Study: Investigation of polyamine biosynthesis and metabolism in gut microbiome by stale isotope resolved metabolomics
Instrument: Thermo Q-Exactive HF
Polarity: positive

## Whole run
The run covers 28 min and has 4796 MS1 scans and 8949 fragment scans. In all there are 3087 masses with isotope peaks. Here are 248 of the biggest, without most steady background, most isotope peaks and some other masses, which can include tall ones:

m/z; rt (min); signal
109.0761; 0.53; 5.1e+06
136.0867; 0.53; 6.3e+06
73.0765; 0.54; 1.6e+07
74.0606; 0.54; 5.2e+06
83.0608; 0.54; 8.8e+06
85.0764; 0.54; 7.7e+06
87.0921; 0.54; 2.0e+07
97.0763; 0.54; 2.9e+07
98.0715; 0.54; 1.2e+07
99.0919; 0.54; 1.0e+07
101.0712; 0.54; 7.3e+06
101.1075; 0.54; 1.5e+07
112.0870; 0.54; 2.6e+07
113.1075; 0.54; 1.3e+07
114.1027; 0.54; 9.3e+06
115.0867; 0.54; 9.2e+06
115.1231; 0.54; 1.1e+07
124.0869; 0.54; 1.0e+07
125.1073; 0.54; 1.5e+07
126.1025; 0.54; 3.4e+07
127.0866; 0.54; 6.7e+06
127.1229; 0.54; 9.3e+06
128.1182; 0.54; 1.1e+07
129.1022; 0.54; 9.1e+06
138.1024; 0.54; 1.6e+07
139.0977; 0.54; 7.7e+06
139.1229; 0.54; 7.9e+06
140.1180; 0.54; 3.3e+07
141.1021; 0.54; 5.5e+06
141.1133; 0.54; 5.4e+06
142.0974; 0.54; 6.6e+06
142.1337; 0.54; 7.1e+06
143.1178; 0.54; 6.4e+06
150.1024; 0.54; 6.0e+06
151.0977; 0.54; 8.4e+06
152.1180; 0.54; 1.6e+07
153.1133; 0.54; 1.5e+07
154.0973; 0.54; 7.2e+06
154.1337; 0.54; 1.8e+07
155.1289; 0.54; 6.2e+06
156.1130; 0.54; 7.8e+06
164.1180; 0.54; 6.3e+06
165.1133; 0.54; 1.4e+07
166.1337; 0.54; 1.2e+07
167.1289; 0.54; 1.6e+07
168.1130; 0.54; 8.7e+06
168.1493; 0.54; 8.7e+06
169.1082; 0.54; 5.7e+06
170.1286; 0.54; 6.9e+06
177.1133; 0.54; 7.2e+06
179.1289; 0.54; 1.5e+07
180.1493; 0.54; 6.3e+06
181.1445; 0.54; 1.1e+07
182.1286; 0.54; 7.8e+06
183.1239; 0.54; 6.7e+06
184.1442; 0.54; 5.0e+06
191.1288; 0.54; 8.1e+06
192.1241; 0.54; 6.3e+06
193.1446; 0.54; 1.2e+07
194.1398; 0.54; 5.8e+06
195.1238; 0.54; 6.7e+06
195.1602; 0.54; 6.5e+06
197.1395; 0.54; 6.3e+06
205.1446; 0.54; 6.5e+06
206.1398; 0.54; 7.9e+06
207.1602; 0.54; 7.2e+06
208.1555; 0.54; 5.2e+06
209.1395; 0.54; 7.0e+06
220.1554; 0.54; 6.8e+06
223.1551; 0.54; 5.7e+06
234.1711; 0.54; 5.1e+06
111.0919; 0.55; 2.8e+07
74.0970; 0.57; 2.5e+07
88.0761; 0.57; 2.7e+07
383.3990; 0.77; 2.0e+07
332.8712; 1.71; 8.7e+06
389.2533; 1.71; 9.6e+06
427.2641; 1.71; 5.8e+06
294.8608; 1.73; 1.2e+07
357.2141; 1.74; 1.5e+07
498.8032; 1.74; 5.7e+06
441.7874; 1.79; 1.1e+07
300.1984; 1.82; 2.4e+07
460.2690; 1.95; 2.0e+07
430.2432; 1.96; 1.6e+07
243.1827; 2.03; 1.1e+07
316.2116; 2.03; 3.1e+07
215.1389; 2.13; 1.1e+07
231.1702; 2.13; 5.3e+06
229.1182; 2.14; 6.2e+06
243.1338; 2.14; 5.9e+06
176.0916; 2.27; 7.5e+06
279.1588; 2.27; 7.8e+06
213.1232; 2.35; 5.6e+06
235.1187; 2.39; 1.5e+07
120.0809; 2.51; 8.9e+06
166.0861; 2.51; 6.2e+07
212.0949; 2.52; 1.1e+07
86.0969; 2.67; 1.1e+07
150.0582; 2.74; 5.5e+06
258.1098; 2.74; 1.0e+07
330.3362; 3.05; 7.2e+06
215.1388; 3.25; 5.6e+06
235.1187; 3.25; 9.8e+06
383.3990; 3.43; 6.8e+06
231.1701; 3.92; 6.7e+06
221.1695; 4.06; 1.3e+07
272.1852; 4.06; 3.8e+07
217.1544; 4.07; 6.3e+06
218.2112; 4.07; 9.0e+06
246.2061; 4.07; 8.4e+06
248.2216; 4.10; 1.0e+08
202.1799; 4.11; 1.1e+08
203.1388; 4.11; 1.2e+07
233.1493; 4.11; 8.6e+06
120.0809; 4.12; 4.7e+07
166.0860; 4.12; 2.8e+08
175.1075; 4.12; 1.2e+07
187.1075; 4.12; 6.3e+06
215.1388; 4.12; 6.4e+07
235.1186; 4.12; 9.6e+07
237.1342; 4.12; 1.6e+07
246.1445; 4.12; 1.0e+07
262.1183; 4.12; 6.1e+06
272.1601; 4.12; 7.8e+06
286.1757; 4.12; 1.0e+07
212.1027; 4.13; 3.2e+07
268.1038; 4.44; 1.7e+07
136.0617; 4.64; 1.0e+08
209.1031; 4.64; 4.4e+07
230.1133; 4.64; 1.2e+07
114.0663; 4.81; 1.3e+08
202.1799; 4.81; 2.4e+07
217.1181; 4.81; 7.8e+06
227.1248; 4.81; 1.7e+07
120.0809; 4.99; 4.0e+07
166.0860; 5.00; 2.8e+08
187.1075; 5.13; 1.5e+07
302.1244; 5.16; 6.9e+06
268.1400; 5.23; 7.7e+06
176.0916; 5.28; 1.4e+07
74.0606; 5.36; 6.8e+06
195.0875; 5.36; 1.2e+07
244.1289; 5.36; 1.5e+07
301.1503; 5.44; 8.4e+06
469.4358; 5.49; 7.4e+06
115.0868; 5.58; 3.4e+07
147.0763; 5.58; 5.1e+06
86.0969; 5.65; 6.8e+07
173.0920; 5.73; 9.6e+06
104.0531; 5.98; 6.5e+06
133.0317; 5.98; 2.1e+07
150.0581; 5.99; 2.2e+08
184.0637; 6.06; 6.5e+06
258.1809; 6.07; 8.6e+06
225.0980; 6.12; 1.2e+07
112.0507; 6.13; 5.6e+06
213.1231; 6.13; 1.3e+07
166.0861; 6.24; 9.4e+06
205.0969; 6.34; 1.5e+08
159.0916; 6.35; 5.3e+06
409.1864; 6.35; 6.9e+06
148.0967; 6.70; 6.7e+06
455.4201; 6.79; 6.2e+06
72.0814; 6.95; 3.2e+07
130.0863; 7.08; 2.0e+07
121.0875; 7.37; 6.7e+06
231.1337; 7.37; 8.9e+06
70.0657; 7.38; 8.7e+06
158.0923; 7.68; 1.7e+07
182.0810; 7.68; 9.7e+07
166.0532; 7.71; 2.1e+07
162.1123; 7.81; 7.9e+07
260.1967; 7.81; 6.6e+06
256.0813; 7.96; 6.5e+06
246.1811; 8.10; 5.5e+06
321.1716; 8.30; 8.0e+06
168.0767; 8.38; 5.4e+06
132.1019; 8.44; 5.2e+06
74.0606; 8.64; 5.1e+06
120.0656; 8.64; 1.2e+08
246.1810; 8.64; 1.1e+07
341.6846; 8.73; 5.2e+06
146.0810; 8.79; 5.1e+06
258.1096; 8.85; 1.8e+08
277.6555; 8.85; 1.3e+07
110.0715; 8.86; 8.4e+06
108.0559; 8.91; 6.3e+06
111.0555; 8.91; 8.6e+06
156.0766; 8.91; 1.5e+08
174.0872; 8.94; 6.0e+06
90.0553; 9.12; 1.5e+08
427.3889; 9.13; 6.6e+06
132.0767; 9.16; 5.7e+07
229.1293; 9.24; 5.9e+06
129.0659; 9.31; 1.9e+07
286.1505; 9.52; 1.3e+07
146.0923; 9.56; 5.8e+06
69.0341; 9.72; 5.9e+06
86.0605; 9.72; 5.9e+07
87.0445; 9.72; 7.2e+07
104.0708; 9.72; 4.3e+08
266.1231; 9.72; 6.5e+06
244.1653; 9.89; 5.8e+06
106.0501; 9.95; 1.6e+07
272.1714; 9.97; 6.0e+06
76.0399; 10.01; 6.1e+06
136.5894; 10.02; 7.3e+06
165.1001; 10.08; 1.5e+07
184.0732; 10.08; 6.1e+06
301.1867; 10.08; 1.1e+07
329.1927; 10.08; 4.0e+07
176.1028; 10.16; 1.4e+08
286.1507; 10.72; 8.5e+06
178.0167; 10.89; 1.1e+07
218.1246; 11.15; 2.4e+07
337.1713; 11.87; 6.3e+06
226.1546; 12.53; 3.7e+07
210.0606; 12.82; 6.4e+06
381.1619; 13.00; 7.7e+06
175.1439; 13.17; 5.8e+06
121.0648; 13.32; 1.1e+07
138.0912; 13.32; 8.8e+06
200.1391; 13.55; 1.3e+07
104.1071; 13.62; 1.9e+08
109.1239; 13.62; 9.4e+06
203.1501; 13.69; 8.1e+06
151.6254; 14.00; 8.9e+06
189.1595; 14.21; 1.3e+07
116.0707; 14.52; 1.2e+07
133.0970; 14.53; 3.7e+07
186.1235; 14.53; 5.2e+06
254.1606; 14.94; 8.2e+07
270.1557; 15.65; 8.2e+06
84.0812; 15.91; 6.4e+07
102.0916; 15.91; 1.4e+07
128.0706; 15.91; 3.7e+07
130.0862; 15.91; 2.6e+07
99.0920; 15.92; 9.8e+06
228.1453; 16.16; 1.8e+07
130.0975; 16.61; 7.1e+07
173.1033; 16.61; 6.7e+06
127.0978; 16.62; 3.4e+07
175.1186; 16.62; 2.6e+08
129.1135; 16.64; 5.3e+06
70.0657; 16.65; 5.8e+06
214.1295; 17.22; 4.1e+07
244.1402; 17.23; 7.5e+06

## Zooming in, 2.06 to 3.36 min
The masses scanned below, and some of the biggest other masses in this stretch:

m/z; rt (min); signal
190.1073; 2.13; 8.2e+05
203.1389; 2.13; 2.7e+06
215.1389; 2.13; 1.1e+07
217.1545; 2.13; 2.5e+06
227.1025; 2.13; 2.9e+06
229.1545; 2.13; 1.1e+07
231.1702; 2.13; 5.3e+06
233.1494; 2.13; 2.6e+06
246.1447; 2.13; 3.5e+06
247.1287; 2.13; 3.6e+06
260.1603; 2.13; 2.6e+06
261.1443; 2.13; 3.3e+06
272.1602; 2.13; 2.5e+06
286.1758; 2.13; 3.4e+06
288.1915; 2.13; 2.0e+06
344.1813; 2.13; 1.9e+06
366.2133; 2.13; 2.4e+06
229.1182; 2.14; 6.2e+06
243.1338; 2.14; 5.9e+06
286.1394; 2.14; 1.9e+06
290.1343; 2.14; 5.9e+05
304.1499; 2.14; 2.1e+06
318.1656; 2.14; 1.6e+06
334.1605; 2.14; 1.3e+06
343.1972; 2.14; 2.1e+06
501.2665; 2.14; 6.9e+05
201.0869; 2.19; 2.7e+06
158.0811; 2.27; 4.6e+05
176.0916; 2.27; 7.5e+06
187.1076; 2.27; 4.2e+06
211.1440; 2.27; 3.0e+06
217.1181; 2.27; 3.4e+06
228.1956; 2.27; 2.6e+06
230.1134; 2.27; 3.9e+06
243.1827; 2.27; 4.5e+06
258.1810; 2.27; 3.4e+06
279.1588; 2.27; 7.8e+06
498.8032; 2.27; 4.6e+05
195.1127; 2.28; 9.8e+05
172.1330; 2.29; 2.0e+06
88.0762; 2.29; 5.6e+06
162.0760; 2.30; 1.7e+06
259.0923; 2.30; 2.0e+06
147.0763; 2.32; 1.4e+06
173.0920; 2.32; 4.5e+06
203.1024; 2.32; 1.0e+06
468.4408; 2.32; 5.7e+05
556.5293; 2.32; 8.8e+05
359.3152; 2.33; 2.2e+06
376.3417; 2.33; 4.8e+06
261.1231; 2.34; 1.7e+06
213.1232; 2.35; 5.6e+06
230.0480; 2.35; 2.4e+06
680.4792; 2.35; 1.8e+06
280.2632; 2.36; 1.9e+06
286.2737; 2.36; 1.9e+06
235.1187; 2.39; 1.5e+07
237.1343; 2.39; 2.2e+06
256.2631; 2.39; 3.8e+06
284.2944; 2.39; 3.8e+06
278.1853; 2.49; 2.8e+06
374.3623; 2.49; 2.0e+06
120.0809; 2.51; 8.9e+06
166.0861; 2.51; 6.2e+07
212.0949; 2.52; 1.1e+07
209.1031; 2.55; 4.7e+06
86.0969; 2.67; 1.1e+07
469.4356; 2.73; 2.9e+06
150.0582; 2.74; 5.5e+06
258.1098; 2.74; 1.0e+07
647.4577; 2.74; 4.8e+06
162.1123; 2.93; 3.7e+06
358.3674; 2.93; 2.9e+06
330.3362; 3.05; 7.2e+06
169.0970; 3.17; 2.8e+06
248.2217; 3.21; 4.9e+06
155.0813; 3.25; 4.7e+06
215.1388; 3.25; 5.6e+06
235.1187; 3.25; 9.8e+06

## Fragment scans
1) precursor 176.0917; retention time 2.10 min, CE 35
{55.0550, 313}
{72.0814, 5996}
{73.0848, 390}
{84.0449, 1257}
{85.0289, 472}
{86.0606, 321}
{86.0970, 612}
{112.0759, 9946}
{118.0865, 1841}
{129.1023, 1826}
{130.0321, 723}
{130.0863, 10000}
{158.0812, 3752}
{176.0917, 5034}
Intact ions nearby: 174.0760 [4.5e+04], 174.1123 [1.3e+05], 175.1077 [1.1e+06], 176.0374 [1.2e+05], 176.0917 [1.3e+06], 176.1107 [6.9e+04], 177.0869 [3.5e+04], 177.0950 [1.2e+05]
Ion formula C7H14NO4+; adduct and structure open. Estimated probability 1.00. Class: Carboxylic acids and derivatives.
Peak assignments:
- m/z 72.0814 C4H10N+
- m/z 84.0449 C4H6NO+ loss of C3H8O3
- m/z 85.0289 C4H5O2+ loss of C3H9NO2
- m/z 86.0970 C5H12N+ loss of C2H2O4
- m/z 112.0759 C6H10NO+ loss of CH2O2 + H2O
- m/z 118.0865 C5H12NO2+ loss of C2H2O2
- m/z 130.0863 C6H12NO2+ loss of CH2O2
- m/z 158.0812 C7H12NO3+ loss of H2O
- m/z 176.0917 C7H14NO4+ (precursor)

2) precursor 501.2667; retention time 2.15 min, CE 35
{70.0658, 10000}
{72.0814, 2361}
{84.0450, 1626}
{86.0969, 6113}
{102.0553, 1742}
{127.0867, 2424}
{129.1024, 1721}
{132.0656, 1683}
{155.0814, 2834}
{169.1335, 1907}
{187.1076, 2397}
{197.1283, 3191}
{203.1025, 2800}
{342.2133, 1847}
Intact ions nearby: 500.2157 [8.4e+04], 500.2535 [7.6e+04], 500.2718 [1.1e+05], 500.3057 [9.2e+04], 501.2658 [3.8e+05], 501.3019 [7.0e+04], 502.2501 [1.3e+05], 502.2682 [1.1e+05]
Tentative composition C21H37N6O8+. The call may need more than this one scan. Estimated probability 0.66.
Peak assignments:
- m/z 70.0658 C4H8N+
- m/z 72.0814 C4H10N+
- m/z 84.0450 C4H6NO+
- m/z 86.0969 C5H12N+
- m/z 102.0553 C4H8NO2+
- m/z 127.0867 C6H11N2O+
- m/z 129.1024 C6H13N2O+
- m/z 132.0656 C5H10NO3+
- m/z 155.0814 C7H11N2O2+
- m/z 169.1335 C9H17N2O+
- m/z 187.1076 C8H15N2O3+
- m/z 197.1283 C10H17N2O2+
- m/z 203.1025 C8H15N2O4+

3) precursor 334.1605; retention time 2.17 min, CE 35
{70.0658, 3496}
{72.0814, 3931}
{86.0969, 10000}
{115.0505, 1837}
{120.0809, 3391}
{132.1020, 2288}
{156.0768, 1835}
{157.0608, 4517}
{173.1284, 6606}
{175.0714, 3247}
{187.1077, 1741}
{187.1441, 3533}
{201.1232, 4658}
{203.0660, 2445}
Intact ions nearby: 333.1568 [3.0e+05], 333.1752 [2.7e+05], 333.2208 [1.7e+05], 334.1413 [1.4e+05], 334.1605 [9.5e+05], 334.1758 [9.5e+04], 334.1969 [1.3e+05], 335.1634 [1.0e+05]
C13H24N3O7+; most likely C13H23N3O7 as [M+H]+. No structure assigned. Estimated probability 1.00. Class: Polypeptides.
Peak assignments:
- m/z 70.0658 C4H8N+
- m/z 72.0814 C4H10N+
- m/z 86.0969 C5H12N+
- m/z 115.0505 C4H7N2O2+
- m/z 120.0809 C8H10N+
- m/z 132.1020 C6H14NO2+
- m/z 156.0768 C6H10N3O2+
- m/z 157.0608 C6H9N2O3+
- m/z 173.1284 C8H17N2O2+
- m/z 175.0714 C6H11N2O4+
- m/z 187.1077 C8H15N2O3+
- m/z 187.1441 C9H19N2O2+
- m/z 201.1232 C9H17N2O3+
- m/z 203.0660 C7H11N2O5+
Chance of each structure for C13H23N3O7 [M+H]+:
- Ser-Asp-Ile, CCC(C)C(NC(=O)C(CC(=O)O)NC(=O)C(N)CO)C(=O)O, p=0.13
- not listed, p=0.87

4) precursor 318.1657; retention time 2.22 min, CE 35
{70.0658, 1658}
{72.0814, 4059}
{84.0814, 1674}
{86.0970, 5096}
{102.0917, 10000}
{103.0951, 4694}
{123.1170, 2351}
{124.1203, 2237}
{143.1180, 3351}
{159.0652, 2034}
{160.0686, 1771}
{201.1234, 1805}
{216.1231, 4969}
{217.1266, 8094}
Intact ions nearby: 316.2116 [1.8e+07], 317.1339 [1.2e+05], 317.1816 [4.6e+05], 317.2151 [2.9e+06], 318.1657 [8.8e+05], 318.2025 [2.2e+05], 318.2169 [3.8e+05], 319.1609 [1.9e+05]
C13H24N3O6+; most likely C13H23N3O6 as [M+H]+. No structure assigned. The call may need more than this one scan. Estimated probability 0.70. The spectrum may be mixed.
Peak assignments:
- m/z 70.0658 C4H8N+
- m/z 72.0814 C4H10N+
- m/z 84.0814 C5H10N+
- m/z 86.0970 C5H12N+
- m/z 102.0917 C5H12NO+
- m/z 123.1170 C9H15+
- m/z 143.1180 C7H15N2O+
- m/z 159.0652 C7H11O4+
- m/z 201.1234 C9H17N2O3+
- m/z 216.1231 C10H18NO4+

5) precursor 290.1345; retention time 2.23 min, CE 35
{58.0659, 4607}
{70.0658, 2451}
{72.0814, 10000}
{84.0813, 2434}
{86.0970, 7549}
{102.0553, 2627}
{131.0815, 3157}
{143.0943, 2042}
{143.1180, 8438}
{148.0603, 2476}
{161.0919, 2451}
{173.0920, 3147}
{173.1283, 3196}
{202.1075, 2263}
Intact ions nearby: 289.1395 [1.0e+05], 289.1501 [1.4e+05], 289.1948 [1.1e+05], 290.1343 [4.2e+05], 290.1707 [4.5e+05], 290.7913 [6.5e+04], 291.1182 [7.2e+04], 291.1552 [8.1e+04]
Tentative composition C11H20N3O6+. The call may need more than this one scan. Estimated probability 0.77. The spectrum may be mixed.
Peak assignments:
- m/z 58.0659 C3H8N+
- m/z 70.0658 C4H8N+
- m/z 72.0814 C4H10N+
- m/z 84.0813 C5H10N+
- m/z 86.0970 C5H12N+
- m/z 102.0553 C4H8NO2+
- m/z 131.0815 C5H11N2O2+
- m/z 143.1180 C7H15N2O+
- m/z 148.0603 C5H10NO4+
- m/z 161.0919 C6H13N2O3+
- m/z 173.0920 C7H13N2O3+
- m/z 173.1283 C8H17N2O2+
- m/z 202.1075 C9H16NO4+ loss of C2H4N2O2
Chance of each structure for C11H19N3O6 [M+H]+:
- Val-Gly-Asp, CC(C)C(N)C(=O)NCC(=O)NC(CC(=O)O)C(=O)O, p=0.36
- not listed, p=0.64

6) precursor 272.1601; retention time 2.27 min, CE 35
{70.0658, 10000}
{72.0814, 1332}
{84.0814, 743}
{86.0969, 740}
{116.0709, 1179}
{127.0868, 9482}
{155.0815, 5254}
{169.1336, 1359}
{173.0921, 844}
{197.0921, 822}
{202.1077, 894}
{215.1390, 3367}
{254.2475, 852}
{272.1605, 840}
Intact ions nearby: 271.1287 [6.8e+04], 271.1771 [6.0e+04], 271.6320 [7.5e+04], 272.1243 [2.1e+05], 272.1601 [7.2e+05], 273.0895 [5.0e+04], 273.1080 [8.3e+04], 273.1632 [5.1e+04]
C12H22N3O4+; most likely C12H21N3O4 as [M+H]+. No structure assigned. Estimated probability 0.96. Class: Polypeptides.
Peak assignments:
- m/z 70.0658 C4H8N+
- m/z 72.0814 C4H10N+
- m/z 84.0814 C5H10N+
- m/z 86.0969 C5H12N+
- m/z 116.0709 C5H10NO2+
- m/z 127.0868 C6H11N2O+
- m/z 155.0815 C7H11N2O2+
- m/z 169.1336 C9H17N2O+
- m/z 173.0921 C7H13N2O3+ loss of C5H9NO
- m/z 197.0921 C9H13N2O3+ loss of C3H9NO
- m/z 202.1077 C9H16NO4+ loss of C3H6N2
- m/z 215.1390 C10H19N2O3+ loss of C2H3NO
- m/z 272.1605 C12H22N3O4+ (precursor)
Chance of each structure for C12H21N3O4 [M+H]+:
- Gly-Pro-Val, CC(C)C(NC(=O)C1CCCN1C(=O)CN)C(=O)O, p=0.51
- not listed, p=0.49

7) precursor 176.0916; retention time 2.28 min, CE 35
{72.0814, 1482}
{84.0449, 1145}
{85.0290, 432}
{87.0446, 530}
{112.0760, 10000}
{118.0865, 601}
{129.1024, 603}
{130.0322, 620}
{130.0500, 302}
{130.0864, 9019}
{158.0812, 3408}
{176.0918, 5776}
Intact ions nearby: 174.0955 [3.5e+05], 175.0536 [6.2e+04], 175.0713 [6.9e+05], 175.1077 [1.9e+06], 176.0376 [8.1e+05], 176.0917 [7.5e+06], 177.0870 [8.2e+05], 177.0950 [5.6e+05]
Ion formula C7H14NO4+; adduct and structure open. Estimated probability 1.00. Class: Carboxylic acids and derivatives.
Peak assignments:
- m/z 72.0814 C4H10N+
- m/z 84.0449 C4H6NO+ loss of C3H8O3
- m/z 85.0290 C4H5O2+ loss of C3H9NO2
- m/z 87.0446 C4H7O2+ loss of C3H7NO2
- m/z 112.0760 C6H10NO+ loss of CH2O2 + H2O
- m/z 118.0865 C5H12NO2+ loss of C2H2O2
- m/z 130.0864 C6H12NO2+ loss of CH2O2
- m/z 158.0812 C7H12NO3+ loss of H2O
- m/z 176.0918 C7H14NO4+ (precursor)

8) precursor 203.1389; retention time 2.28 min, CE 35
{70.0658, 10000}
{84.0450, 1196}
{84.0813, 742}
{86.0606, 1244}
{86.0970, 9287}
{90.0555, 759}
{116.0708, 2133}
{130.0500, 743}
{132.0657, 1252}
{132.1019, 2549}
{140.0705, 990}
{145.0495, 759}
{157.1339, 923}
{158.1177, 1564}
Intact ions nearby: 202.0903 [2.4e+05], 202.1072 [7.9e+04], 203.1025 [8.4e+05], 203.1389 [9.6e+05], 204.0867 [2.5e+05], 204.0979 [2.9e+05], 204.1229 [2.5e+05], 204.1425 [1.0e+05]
C9H19N2O3+; most likely C9H18N2O3 as [M+H]+. No structure assigned. Estimated probability 1.00.
Peak assignments:
- m/z 70.0658 C4H8N+
- m/z 84.0450 C4H6NO+
- m/z 84.0813 C5H10N+
- m/z 86.0606 C4H8NO+
- m/z 86.0970 C5H12N+
- m/z 90.0555 C3H8NO2+
- m/z 116.0708 C5H10NO2+ loss of C4H9NO
- m/z 130.0500 C5H8NO3+ loss of C4H11N
- m/z 132.0657 C5H10NO3+ loss of C4H9N
- m/z 132.1019 C6H14NO2+ loss of C3H5NO
- m/z 140.0705 C7H10NO2+
- m/z 157.1339 C8H17N2O+ loss of CH2O2
- m/z 158.1177 C8H16NO2+ loss of CH3NO
Chance of each structure for C9H18N2O3 [M+H]+:
- Ala-Leu, CC(C)CC(NC(=O)C(C)N)C(=O)O, p=0.14
- Ala-Ile, CCC(C)C(NC(=O)C(C)N)C(=O)O, p=0.06
- not listed, p=0.80

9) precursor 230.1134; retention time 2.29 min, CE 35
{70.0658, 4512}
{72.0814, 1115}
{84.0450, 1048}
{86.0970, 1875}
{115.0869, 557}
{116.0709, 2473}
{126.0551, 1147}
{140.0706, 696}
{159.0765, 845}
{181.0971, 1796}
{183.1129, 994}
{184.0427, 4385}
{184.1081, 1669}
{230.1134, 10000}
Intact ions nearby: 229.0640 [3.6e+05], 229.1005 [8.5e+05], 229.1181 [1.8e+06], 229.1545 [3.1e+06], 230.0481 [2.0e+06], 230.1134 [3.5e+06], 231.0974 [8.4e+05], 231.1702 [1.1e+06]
C9H16N3O4+; most likely C9H15N3O4 as [M+H]+. No structure assigned. Estimated probability 0.93.
Peak assignments:
- m/z 70.0658 C4H8N+
- m/z 72.0814 C4H10N+
- m/z 84.0450 C4H6NO+
- m/z 86.0970 C5H12N+
- m/z 115.0869 C5H11N2O+
- m/z 116.0709 C5H10NO2+
- m/z 126.0551 C6H8NO2+
- m/z 140.0706 C7H10NO2+ loss of C2H6N2O2
- m/z 159.0765 C6H11N2O3+ loss of C3H5NO
- m/z 184.1081 C8H14N3O2+ loss of CH2O2
- m/z 230.1134 C9H16N3O4+ (precursor)

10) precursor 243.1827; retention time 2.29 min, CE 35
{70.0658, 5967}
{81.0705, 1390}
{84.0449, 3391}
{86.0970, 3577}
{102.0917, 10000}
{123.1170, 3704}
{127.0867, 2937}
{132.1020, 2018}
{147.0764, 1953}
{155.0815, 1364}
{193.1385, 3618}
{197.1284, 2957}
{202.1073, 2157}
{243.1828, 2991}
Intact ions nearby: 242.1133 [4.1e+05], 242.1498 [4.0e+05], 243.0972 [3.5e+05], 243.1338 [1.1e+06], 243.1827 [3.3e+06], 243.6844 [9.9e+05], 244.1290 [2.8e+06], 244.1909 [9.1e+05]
Likely multiply charged ion. Another ion of the same compound would help confirm this. Estimated probability 0.90.

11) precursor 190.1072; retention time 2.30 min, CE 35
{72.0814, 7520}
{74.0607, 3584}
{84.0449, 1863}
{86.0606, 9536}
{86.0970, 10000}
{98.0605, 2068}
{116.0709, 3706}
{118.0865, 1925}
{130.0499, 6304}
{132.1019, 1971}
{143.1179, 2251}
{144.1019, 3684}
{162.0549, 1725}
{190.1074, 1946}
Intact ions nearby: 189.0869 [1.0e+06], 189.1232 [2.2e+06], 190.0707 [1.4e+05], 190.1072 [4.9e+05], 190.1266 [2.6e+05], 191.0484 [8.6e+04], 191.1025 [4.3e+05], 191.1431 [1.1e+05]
Ion formula C8H16NO4+; adduct and structure open. Estimated probability 1.00. Class: Carboxylic acids and derivatives.
Peak assignments:
- m/z 72.0814 C4H10N+
- m/z 74.0607 C3H8NO+
- m/z 84.0449 C4H6NO+
- m/z 86.0606 C4H8NO+
- m/z 86.0970 C5H12N+
- m/z 98.0605 C5H8NO+ loss of C3H8O3
- m/z 116.0709 C5H10NO2+ loss of C3H6O2
- m/z 118.0865 C5H12NO2+ loss of C3H4O2
- m/z 130.0499 C5H8NO3+ loss of C3H8O
- m/z 132.1019 C6H14NO2+ loss of C2H2O2
- m/z 144.1019 C7H14NO2+ loss of CH2O2
- m/z 190.1074 C8H16NO4+ (precursor)

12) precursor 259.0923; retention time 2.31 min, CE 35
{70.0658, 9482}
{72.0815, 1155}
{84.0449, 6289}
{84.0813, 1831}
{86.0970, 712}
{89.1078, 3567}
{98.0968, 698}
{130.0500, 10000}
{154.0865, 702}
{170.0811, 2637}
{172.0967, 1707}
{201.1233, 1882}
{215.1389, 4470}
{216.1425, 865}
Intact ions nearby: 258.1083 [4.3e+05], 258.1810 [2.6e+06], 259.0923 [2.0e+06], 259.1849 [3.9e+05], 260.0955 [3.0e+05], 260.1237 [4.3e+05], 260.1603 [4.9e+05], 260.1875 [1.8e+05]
Tentative composition C10H15N2O6+. Estimated probability 0.86.
Peak assignments:
- m/z 70.0658 C4H8N+
- m/z 72.0815 C4H10N+
- m/z 84.0449 C4H6NO+
- m/z 84.0813 C5H10N+
- m/z 86.0970 C5H12N+
- m/z 98.0968 C6H12N+
- m/z 130.0500 C5H8NO3+
- m/z 154.0865 C8H12NO2+
- m/z 170.0811 C8H12NO3+ loss of C2H3NO3
- m/z 172.0967 C8H14NO3+ loss of C2HNO3

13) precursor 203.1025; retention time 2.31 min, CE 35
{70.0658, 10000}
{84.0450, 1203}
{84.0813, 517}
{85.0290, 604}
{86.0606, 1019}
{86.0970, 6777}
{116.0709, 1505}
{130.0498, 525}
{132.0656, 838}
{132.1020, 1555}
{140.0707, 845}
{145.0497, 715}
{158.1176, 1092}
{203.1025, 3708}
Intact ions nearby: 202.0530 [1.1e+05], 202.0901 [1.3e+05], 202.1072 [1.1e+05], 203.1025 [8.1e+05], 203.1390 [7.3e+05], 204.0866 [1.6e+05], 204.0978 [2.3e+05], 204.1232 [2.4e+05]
C8H15N2O4+; most likely C8H14N2O4 as [M+H]+. No structure assigned. Estimated probability 0.95. Class: Carboxylic acids and derivatives.
Peak assignments:
- m/z 70.0658 C4H8N+
- m/z 84.0450 C4H6NO+
- m/z 84.0813 C5H10N+
- m/z 85.0290 C4H5O2+
- m/z 86.0606 C4H8NO+
- m/z 86.0970 C5H12N+
- m/z 116.0709 C5H10NO2+ loss of C3H5NO2
- m/z 130.0498 C5H8NO3+ loss of C3H7NO
- m/z 132.0656 C5H10NO3+ loss of C3H5NO
- m/z 132.1020 C6H14NO2+ loss of C2HNO2
- m/z 140.0707 C7H10NO2+ loss of CH5NO2
- m/z 145.0497 C6H9O4+ loss of C2H6N2
- m/z 203.1025 C8H15N2O4+ (precursor)

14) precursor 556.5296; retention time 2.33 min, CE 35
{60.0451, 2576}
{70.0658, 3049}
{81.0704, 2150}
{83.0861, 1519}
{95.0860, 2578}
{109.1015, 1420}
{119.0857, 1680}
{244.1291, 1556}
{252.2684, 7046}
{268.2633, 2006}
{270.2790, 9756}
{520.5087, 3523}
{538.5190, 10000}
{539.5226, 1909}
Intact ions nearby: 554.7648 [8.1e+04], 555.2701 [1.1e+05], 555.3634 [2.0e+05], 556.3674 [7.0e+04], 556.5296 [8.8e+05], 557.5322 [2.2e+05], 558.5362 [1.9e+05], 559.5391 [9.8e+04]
C34H70NO4+; most likely C34H69NO4 as [M+H]+. No structure assigned. Estimated probability 0.96. Class: Sphingolipids.
Peak assignments:
- m/z 60.0451 C2H6NO+
- m/z 70.0658 C4H8N+
- m/z 81.0704 C6H9+
- m/z 83.0861 C6H11+
- m/z 95.0860 C7H11+
- m/z 109.1015 C8H13+
- m/z 119.0857 C9H11+
- m/z 252.2684 C17H34N+
- m/z 268.2633 C17H34NO+
- m/z 270.2790 C17H36NO+
- m/z 520.5087 C34H66NO2+ loss of 2 H2O
- m/z 538.5190 C34H68NO3+ loss of H2O

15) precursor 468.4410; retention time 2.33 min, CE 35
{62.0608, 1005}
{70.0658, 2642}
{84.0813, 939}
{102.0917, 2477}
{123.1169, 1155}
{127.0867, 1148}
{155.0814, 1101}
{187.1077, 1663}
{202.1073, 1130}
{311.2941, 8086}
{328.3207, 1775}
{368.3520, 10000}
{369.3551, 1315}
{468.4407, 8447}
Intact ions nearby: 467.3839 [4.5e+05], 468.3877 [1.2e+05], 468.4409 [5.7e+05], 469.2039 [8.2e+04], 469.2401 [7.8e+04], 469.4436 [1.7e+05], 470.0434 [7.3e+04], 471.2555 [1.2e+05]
[M+H]+ of C29H57NO3; a weak lead is CCCCCCCCCCCCCCCCCC(=O)OCCN1C(C)(C)CC(O)CC1(C)C or something close to it. Estimated probability 0.65.
Peak assignments:
- m/z 62.0608 C2H8NO+
- m/z 70.0658 C4H8N+
- m/z 84.0813 C5H10N+
- m/z 102.0917 C5H12NO+
- m/z 123.1169 C9H15+
- m/z 311.2941 C20H39O2+
- m/z 328.3207 C20H42NO2+
- m/z 368.3520 C23H46NO2+
- m/z 468.4407 C29H58NO3+ (precursor)

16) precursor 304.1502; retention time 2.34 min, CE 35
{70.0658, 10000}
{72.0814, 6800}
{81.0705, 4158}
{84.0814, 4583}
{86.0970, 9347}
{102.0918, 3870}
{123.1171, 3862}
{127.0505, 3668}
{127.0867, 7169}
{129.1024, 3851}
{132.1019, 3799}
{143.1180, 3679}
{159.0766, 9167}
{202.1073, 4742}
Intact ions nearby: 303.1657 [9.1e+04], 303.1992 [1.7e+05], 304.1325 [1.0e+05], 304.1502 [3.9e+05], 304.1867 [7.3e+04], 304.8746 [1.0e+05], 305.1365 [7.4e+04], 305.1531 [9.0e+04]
C12H22N3O6+; most likely C12H21N3O6 as [M+H]+. No structure assigned. Estimated probability 0.96.
Peak assignments:
- m/z 70.0658 C4H8N+
- m/z 72.0814 C4H10N+
- m/z 81.0705 C6H9+
- m/z 84.0814 C5H10N+
- m/z 86.0970 C5H12N+
- m/z 102.0918 C5H12NO+
- m/z 123.1171 C9H15+
- m/z 127.0505 C5H7N2O2+
- m/z 127.0867 C6H11N2O+
- m/z 129.1024 C6H13N2O+
- m/z 132.1019 C6H14NO2+
- m/z 143.1180 C7H15N2O+
- m/z 159.0766 C6H11N2O3+
- m/z 202.1073 C9H16NO4+

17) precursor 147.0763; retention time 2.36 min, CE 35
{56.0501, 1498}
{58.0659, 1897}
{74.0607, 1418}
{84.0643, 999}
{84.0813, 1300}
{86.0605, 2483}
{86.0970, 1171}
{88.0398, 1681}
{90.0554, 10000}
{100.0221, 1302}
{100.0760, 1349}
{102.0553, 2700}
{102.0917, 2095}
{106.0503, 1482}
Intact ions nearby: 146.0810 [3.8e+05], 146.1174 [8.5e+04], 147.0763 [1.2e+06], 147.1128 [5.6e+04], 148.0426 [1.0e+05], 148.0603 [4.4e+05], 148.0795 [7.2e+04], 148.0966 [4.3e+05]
Ion formula C5H11N2O3+; adduct and structure open. Estimated probability 1.00.
Peak assignments:
- m/z 56.0501 C3H6N+ loss of C2H5NO3
- m/z 58.0659 C3H8N+ loss of C2H3NO3
- m/z 74.0607 C3H8NO+ loss of C2H3NO2
- m/z 86.0605 C4H8NO+ loss of CH3NO2
- m/z 88.0398 C3H6NO2+ loss of C2H5NO
- m/z 90.0554 C3H8NO2+ loss of C2H3NO
- m/z 102.0553 C4H8NO2+ loss of CH3NO
- m/z 106.0503 C3H8NO3+ loss of C2H3N

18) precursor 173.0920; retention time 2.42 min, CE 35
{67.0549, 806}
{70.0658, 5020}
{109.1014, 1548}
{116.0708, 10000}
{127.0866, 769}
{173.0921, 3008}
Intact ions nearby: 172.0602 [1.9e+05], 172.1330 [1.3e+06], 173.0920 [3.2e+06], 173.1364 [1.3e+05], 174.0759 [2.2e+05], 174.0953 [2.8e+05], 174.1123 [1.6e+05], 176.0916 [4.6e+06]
Ion formula C7H13N2O3+; adduct and structure open. Estimated probability 1.00. Class: Carboxylic acids and derivatives.
Peak assignments:
- m/z 67.0549 C5H7+
- m/z 70.0658 C4H8N+
- m/z 116.0708 C5H10NO2+ loss of C2H3NO
- m/z 127.0866 C6H11N2O+ loss of CH2O2
- m/z 173.0921 C7H13N2O3+ (precursor)

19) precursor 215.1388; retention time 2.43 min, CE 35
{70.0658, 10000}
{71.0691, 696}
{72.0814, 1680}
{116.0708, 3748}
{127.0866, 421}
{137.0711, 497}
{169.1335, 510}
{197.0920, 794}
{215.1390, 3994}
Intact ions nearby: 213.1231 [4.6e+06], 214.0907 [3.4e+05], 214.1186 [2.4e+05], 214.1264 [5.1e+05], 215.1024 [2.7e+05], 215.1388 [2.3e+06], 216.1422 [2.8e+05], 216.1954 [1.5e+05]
C10H19N2O3+; most likely C10H18N2O3 as [M+H]+. No structure assigned. Estimated probability 0.95.
Peak assignments:
- m/z 70.0658 C4H8N+
- m/z 72.0814 C4H10N+
- m/z 116.0708 C5H10NO2+ loss of C5H9NO
- m/z 127.0866 C6H11N2O+ loss of C4H8O2
- m/z 137.0711 C7H9N2O+
- m/z 169.1335 C9H17N2O+ loss of CH2O2
- m/z 215.1390 C10H19N2O3+ (precursor)

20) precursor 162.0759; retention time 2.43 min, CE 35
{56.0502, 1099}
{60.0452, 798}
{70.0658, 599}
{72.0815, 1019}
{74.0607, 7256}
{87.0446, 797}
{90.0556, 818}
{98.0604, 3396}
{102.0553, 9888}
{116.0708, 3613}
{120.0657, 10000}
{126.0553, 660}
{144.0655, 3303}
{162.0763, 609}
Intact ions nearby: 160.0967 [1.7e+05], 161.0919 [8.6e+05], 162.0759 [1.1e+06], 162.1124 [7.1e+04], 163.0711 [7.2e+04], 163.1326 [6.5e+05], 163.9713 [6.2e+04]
C6H12NO4+; most likely C6H11NO4 as [M+H]+. No structure assigned. Estimated probability 0.97.
Peak assignments:
- m/z 56.0502 C3H6N+
- m/z 60.0452 C2H6NO+
- m/z 70.0658 C4H8N+ loss of C2H4O4
- m/z 72.0815 C4H10N+ loss of C2H2O4
- m/z 74.0607 C3H8NO+ loss of C3H4O3
- m/z 87.0446 C4H7O2+ loss of C2H5NO2
- m/z 90.0556 C3H8NO2+ loss of C3H4O2
- m/z 98.0604 C5H8NO+ loss of CH2O2 + H2O
- m/z 102.0553 C4H8NO2+ loss of C2H4O2
- m/z 116.0708 C5H10NO2+ loss of CH2O2
- m/z 120.0657 C4H10NO3+ loss of C2H2O
- m/z 126.0553 C6H8NO2+ loss of 2 H2O
- m/z 144.0655 C6H10NO3+ loss of H2O
- m/z 162.0763 C6H12NO4+ (precursor)
Chance of each structure for C6H11NO4 [M+H]+:
- N-acetyl-threonine, CC(=O)NC(C(=O)O)C(C)O, p=0.17
- not listed, p=0.83

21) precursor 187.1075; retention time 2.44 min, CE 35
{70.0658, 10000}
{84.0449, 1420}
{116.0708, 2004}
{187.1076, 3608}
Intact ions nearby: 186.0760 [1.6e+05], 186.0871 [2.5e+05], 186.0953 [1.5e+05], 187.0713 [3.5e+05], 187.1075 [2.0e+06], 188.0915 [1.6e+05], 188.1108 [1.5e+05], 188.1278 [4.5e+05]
C8H15N2O3+; most likely C8H14N2O3 as [M+H]+. No structure assigned. Estimated probability 0.98. Class: Carboxylic acids and derivatives.
Peak assignments:
- m/z 70.0658 C4H8N+
- m/z 84.0449 C4H6NO+
- m/z 116.0708 C5H10NO2+ loss of C3H5NO
- m/z 187.1076 C8H15N2O3+ (precursor)
Chance of each structure for C8H14N2O3 [M+H]+:
- Alanyl-proline, CC(N)C(=O)N1CCCC1C(=O)O, p=0.39
- not listed, p=0.61

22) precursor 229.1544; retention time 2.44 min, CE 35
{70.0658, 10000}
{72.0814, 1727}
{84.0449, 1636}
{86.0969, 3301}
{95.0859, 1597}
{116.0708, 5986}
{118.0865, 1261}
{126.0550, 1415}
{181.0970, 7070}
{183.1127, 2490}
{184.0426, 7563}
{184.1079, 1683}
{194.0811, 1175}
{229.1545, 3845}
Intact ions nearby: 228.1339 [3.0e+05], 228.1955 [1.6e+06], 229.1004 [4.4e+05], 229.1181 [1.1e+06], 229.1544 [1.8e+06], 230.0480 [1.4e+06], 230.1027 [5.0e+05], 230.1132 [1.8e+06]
C11H21N2O3+; most likely C11H20N2O3 as [M+H]+. No structure assigned. Estimated probability 0.99. Class: Carboxylic acids and derivatives.
Peak assignments:
- m/z 70.0658 C4H8N+
- m/z 72.0814 C4H10N+
- m/z 84.0449 C4H6NO+
- m/z 86.0969 C5H12N+
- m/z 95.0859 C7H11+
- m/z 116.0708 C5H10NO2+
- m/z 118.0865 C5H12NO2+
- m/z 126.0550 C6H8NO2+
- m/z 181.0970 C9H13N2O2+
- m/z 183.1127 C9H15N2O2+ loss of C2H6O
- m/z 229.1545 C11H21N2O3+ (precursor)

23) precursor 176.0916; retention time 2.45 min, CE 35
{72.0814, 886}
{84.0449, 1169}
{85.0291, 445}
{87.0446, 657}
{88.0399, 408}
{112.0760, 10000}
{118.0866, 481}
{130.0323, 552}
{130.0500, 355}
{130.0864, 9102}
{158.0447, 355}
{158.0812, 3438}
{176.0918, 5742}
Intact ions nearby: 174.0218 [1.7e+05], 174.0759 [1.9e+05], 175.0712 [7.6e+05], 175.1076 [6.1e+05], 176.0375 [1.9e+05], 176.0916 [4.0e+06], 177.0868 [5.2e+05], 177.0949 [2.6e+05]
[M+H]+ of C7H13NO4; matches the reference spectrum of CCNC(CCC(=O)O)C(=O)O. Stereochemistry is not determined.
Peak assignments:
- m/z 84.0449 C4H6NO+ loss of C3H8O3
- m/z 85.0291 C4H5O2+ loss of C3H9NO2
- m/z 112.0760 C6H10NO+ loss of CH2O2 + H2O
- m/z 130.0500 C5H8NO3+ loss of C2H6O
- m/z 130.0864 C6H12NO2+ loss of CH2O2
- m/z 158.0812 C7H12NO3+ loss of H2O
- m/z 176.0918 C7H14NO4+ (precursor)

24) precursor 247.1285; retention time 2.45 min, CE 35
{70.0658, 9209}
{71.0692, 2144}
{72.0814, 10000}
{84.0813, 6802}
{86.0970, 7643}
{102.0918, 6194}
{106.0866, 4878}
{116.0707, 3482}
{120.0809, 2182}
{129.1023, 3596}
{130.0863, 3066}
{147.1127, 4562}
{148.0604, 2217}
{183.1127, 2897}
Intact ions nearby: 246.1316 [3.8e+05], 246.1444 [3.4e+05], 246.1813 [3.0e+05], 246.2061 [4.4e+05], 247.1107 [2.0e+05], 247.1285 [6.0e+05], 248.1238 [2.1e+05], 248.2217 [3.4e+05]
C10H19N2O5+; most likely C10H18N2O5 as [M+H]+. No structure assigned. Estimated probability 0.98. Class: Carboxylic acids and derivatives.
Peak assignments:
- m/z 70.0658 C4H8N+
- m/z 72.0814 C4H10N+
- m/z 84.0813 C5H10N+
- m/z 86.0970 C5H12N+
- m/z 102.0918 C5H12NO+
- m/z 106.0866 C4H12NO2+
- m/z 116.0707 C5H10NO2+
- m/z 120.0809 C8H10N+
- m/z 129.1023 C6H13N2O+
- m/z 130.0863 C6H12NO2+
- m/z 147.1127 C6H15N2O2+
- m/z 148.0604 C5H10NO4+ loss of C5H9NO
- m/z 183.1127 C9H15N2O2+ loss of CH2O2 + H2O

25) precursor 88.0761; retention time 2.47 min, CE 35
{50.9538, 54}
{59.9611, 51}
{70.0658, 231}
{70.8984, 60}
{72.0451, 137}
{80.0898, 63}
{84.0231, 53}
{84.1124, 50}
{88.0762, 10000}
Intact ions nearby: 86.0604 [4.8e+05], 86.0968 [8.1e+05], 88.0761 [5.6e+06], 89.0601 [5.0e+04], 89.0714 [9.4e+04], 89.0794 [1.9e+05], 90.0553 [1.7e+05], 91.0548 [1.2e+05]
Losses from the precursor: H2O to 70.0658. By mass alone: 72.0451 C3H6NO+, 70.0658 C4H8N+. Formula: undetermined. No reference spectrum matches.

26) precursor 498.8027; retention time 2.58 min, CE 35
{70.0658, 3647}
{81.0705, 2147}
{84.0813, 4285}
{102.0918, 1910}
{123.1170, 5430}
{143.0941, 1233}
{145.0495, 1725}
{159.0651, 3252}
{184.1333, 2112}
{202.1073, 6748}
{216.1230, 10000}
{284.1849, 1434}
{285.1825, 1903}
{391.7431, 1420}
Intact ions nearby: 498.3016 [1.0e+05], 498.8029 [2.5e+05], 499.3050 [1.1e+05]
By mass alone: 123.1170 C9H15+, 102.0918 C5H12NO+, 84.0813 C5H10N+, 81.0705 C6H9+, 70.0658 C4H8N+. Formula: undetermined. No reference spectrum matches.

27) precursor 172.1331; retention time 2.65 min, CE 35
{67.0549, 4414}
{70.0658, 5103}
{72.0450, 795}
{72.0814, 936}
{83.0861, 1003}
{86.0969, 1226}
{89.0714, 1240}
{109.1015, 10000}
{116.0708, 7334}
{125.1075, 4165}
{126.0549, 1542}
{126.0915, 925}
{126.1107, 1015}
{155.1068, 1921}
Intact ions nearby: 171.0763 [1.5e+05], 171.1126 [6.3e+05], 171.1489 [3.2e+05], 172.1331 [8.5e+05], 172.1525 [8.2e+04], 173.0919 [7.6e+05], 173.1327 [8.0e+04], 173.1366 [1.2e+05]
Ion formula C9H18NO2+; adduct and structure open. Estimated probability 0.99.
Peak assignments:
- m/z 67.0549 C5H7+
- m/z 70.0658 C4H8N+
- m/z 72.0450 C3H6NO+
- m/z 72.0814 C4H10N+
- m/z 83.0861 C6H11+ loss of C3H7NO2
- m/z 86.0969 C5H12N+ loss of C4H6O2
- m/z 109.1015 C8H13+ loss of CH5NO2
- m/z 116.0708 C5H10NO2+ loss of C4H8
- m/z 126.0915 C7H12NO+ loss of C2H6O
- m/z 155.1068 C9H15O2+ loss of NH3

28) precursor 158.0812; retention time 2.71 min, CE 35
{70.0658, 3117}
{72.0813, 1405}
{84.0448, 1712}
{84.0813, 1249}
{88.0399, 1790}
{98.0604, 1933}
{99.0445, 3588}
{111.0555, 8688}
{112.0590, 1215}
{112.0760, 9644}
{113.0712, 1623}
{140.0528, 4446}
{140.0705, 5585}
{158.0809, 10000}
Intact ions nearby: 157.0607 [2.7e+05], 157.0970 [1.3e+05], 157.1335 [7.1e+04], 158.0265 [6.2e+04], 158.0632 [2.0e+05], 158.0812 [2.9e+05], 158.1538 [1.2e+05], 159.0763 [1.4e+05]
C7H12NO3+; most likely C7H11NO3 as [M+H]+. No structure assigned. Estimated probability 0.75. The spectrum may be mixed.
Peak assignments:
- m/z 70.0658 C4H8N+ loss of C3H4O3
- m/z 72.0813 C4H10N+ loss of C3H2O3
- m/z 84.0448 C4H6NO+ loss of C3H6O2
- m/z 84.0813 C5H10N+ loss of C2H2O3
- m/z 88.0399 C3H6NO2+ loss of C4H6O
- m/z 98.0604 C5H8NO+ loss of C2H4O2
- m/z 99.0445 C5H7O2+ loss of C2H5NO
- m/z 112.0760 C6H10NO+ loss of CH2O2
- m/z 140.0705 C7H10NO2+ loss of H2O
- m/z 158.0809 C7H12NO3+ (precursor)

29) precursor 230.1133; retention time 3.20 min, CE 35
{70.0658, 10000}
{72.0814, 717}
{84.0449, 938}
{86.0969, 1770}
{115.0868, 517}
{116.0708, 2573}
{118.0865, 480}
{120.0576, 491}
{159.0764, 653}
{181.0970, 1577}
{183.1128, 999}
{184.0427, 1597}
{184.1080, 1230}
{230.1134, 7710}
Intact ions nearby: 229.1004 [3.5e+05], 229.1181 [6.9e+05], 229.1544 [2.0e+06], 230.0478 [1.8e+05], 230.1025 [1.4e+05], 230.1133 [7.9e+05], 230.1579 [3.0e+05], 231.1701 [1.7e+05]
C9H16N3O4+; most likely C9H15N3O4 as [M+H]+. No structure assigned. Estimated probability 0.93.
Peak assignments:
- m/z 70.0658 C4H8N+
- m/z 72.0814 C4H10N+
- m/z 84.0449 C4H6NO+
- m/z 86.0969 C5H12N+
- m/z 115.0868 C5H11N2O+
- m/z 116.0708 C5H10NO2+
- m/z 118.0865 C5H12NO2+
- m/z 159.0764 C6H11N2O3+ loss of C3H5NO
- m/z 184.1080 C8H14N3O2+ loss of CH2O2
- m/z 230.1134 C9H16N3O4+ (precursor)

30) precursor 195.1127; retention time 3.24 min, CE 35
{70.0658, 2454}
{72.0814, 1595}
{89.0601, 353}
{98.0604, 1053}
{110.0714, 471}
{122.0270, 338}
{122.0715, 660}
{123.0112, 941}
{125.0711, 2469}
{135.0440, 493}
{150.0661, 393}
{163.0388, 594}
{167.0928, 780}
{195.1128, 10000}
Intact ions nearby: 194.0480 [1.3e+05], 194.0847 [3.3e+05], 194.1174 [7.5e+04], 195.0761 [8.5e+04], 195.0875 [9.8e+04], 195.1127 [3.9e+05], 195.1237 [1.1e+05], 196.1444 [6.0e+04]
Tentative composition C10H15N2O2+. Estimated probability 0.90.
Peak assignments:
- m/z 70.0658 C4H8N+
- m/z 72.0814 C4H10N+
- m/z 98.0604 C5H8NO+ loss of C5H7NO
- m/z 125.0711 C6H9N2O+ loss of C4H6O
- m/z 135.0440 C8H7O2+ loss of C2H8N2
- m/z 195.1128 C10H15N2O2+ (precursor)
Chance of each structure for C10H14N2O2 [M+H]+:
- O=C1C2CCCN2C(=O)C2CCCN12, p=0.14
- not listed, p=0.86

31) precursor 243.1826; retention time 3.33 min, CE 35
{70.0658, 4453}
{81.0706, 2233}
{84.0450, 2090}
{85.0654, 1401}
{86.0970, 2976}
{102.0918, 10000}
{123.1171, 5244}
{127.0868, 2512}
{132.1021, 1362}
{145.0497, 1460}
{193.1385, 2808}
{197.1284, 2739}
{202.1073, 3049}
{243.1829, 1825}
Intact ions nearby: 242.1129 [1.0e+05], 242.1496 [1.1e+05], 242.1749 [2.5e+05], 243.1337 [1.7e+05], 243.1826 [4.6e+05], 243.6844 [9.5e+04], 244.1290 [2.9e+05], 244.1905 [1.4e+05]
By mass alone: 132.1021 C6H14NO2+, 127.0868 C6H11N2O+, 123.1171 C9H15+, 102.0918 C5H12NO+, 86.0970 C5H12N+, 84.0450 C4H6NO+, 81.0706 C6H9+, 70.0658 C4H8N+. Formula: undetermined. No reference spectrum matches.

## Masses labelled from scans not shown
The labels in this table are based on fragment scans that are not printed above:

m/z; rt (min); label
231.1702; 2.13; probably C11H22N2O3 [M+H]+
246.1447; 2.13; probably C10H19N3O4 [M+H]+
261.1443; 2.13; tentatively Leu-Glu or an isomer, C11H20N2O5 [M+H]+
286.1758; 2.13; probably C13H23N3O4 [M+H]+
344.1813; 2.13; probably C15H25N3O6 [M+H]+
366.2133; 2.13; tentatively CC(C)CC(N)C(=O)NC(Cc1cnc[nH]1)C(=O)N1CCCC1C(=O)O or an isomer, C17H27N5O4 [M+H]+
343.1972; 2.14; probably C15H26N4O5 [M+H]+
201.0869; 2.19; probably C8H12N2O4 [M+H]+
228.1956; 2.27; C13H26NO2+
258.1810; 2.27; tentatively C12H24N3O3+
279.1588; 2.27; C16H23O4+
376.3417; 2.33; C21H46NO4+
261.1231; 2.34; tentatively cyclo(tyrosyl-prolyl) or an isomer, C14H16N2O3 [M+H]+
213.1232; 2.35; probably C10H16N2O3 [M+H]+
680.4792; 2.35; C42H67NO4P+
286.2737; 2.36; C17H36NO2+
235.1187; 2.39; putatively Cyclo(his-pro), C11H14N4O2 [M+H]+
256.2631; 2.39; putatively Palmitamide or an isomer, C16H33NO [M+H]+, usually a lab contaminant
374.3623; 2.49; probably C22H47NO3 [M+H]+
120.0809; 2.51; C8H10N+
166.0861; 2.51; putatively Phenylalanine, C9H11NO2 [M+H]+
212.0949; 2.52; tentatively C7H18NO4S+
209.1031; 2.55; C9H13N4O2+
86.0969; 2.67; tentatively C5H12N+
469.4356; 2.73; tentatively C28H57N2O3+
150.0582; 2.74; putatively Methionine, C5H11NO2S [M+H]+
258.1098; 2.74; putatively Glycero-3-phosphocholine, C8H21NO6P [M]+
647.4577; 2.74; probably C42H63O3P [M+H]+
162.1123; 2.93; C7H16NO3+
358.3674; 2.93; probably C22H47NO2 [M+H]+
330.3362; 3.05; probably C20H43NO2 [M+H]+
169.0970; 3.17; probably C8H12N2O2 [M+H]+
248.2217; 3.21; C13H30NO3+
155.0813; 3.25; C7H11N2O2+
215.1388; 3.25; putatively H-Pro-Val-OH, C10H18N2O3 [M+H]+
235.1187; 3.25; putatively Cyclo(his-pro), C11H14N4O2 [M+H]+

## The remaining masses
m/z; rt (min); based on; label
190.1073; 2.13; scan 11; C8H16NO4+
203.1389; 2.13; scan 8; probably C9H18N2O3 [M+H]+
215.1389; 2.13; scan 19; probably C10H18N2O3 [M+H]+
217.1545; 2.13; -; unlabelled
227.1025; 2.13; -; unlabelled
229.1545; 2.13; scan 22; probably C11H20N2O3 [M+H]+
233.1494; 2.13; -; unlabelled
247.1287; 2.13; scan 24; probably C10H18N2O5 [M+H]+
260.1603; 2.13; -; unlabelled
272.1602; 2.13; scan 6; probably C12H21N3O4 [M+H]+
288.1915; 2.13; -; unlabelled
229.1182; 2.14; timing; probably [M+H-H2O]+ of the molecule that gives 247.1287 (C10H18N2O5)
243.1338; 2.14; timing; probably [M+H-H2O]+ of the molecule that gives 261.1443 (tentatively Leu-Glu or an isomer)
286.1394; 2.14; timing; probably [M+H-H2O]+ of the molecule that gives 304.1499 (C12H21N3O6)
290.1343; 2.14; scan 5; tentatively C11H20N3O6+ (the spectrum may be mixed)
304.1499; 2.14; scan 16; probably C12H21N3O6 [M+H]+
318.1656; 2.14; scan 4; probably C13H23N3O6 [M+H]+ (the spectrum may be mixed)
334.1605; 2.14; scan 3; probably C13H23N3O7 [M+H]+
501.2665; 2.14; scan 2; tentatively C21H37N6O8+
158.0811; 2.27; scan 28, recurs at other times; probably C7H11NO3 [M+H]+ (the spectrum may be mixed) (perhaps background, or a peak's tail)
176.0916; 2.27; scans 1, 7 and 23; putatively CCNC(CCC(=O)O)C(=O)O, C7H13NO4 [M+H]+
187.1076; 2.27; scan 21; probably C8H14N2O3 [M+H]+
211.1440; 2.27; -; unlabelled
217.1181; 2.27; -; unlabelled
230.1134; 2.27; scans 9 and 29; probably C9H15N3O4 [M+H]+
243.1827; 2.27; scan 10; probably a multiply charged ion
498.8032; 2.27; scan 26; unlabelled
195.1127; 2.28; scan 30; tentatively C10H15N2O2+
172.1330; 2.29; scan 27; C9H18NO2+
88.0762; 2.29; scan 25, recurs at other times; unlabelled (perhaps background, or a peak's tail)
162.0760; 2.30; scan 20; probably C6H11NO4 [M+H]+
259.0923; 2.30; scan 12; tentatively C10H15N2O6+
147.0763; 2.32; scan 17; C5H11N2O3+
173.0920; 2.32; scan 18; C7H13N2O3+
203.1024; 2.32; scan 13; probably C8H14N2O4 [M+H]+
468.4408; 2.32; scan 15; tentatively CCCCCCCCCCCCCCCCCC(=O)OCCN1C(C)(C)CC(O)CC1(C)C or an isomer, C29H57NO3 [M+H]+, usually a lab contaminant
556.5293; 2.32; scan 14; probably C34H69NO4 [M+H]+
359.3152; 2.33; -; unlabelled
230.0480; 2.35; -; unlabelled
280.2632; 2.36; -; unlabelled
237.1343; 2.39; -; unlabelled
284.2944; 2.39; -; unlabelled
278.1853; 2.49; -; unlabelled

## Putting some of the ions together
- At 2.13 min, 2 masses probably come from one molecule, tentatively Leu-Glu or an isomer (C11H20N2O5): 261.1443 [M+H]+ and 243.1338 [M+H-H2O]+.
- At 2.13 min, 2 masses probably come from one molecule, C10H18N2O5: 247.1287 [M+H]+ and 229.1182 [M+H-H2O]+.
- At 2.14 min, 2 masses probably come from one molecule, C12H21N3O6: 304.1499 [M+H]+ and 286.1394 [M+H-H2O]+.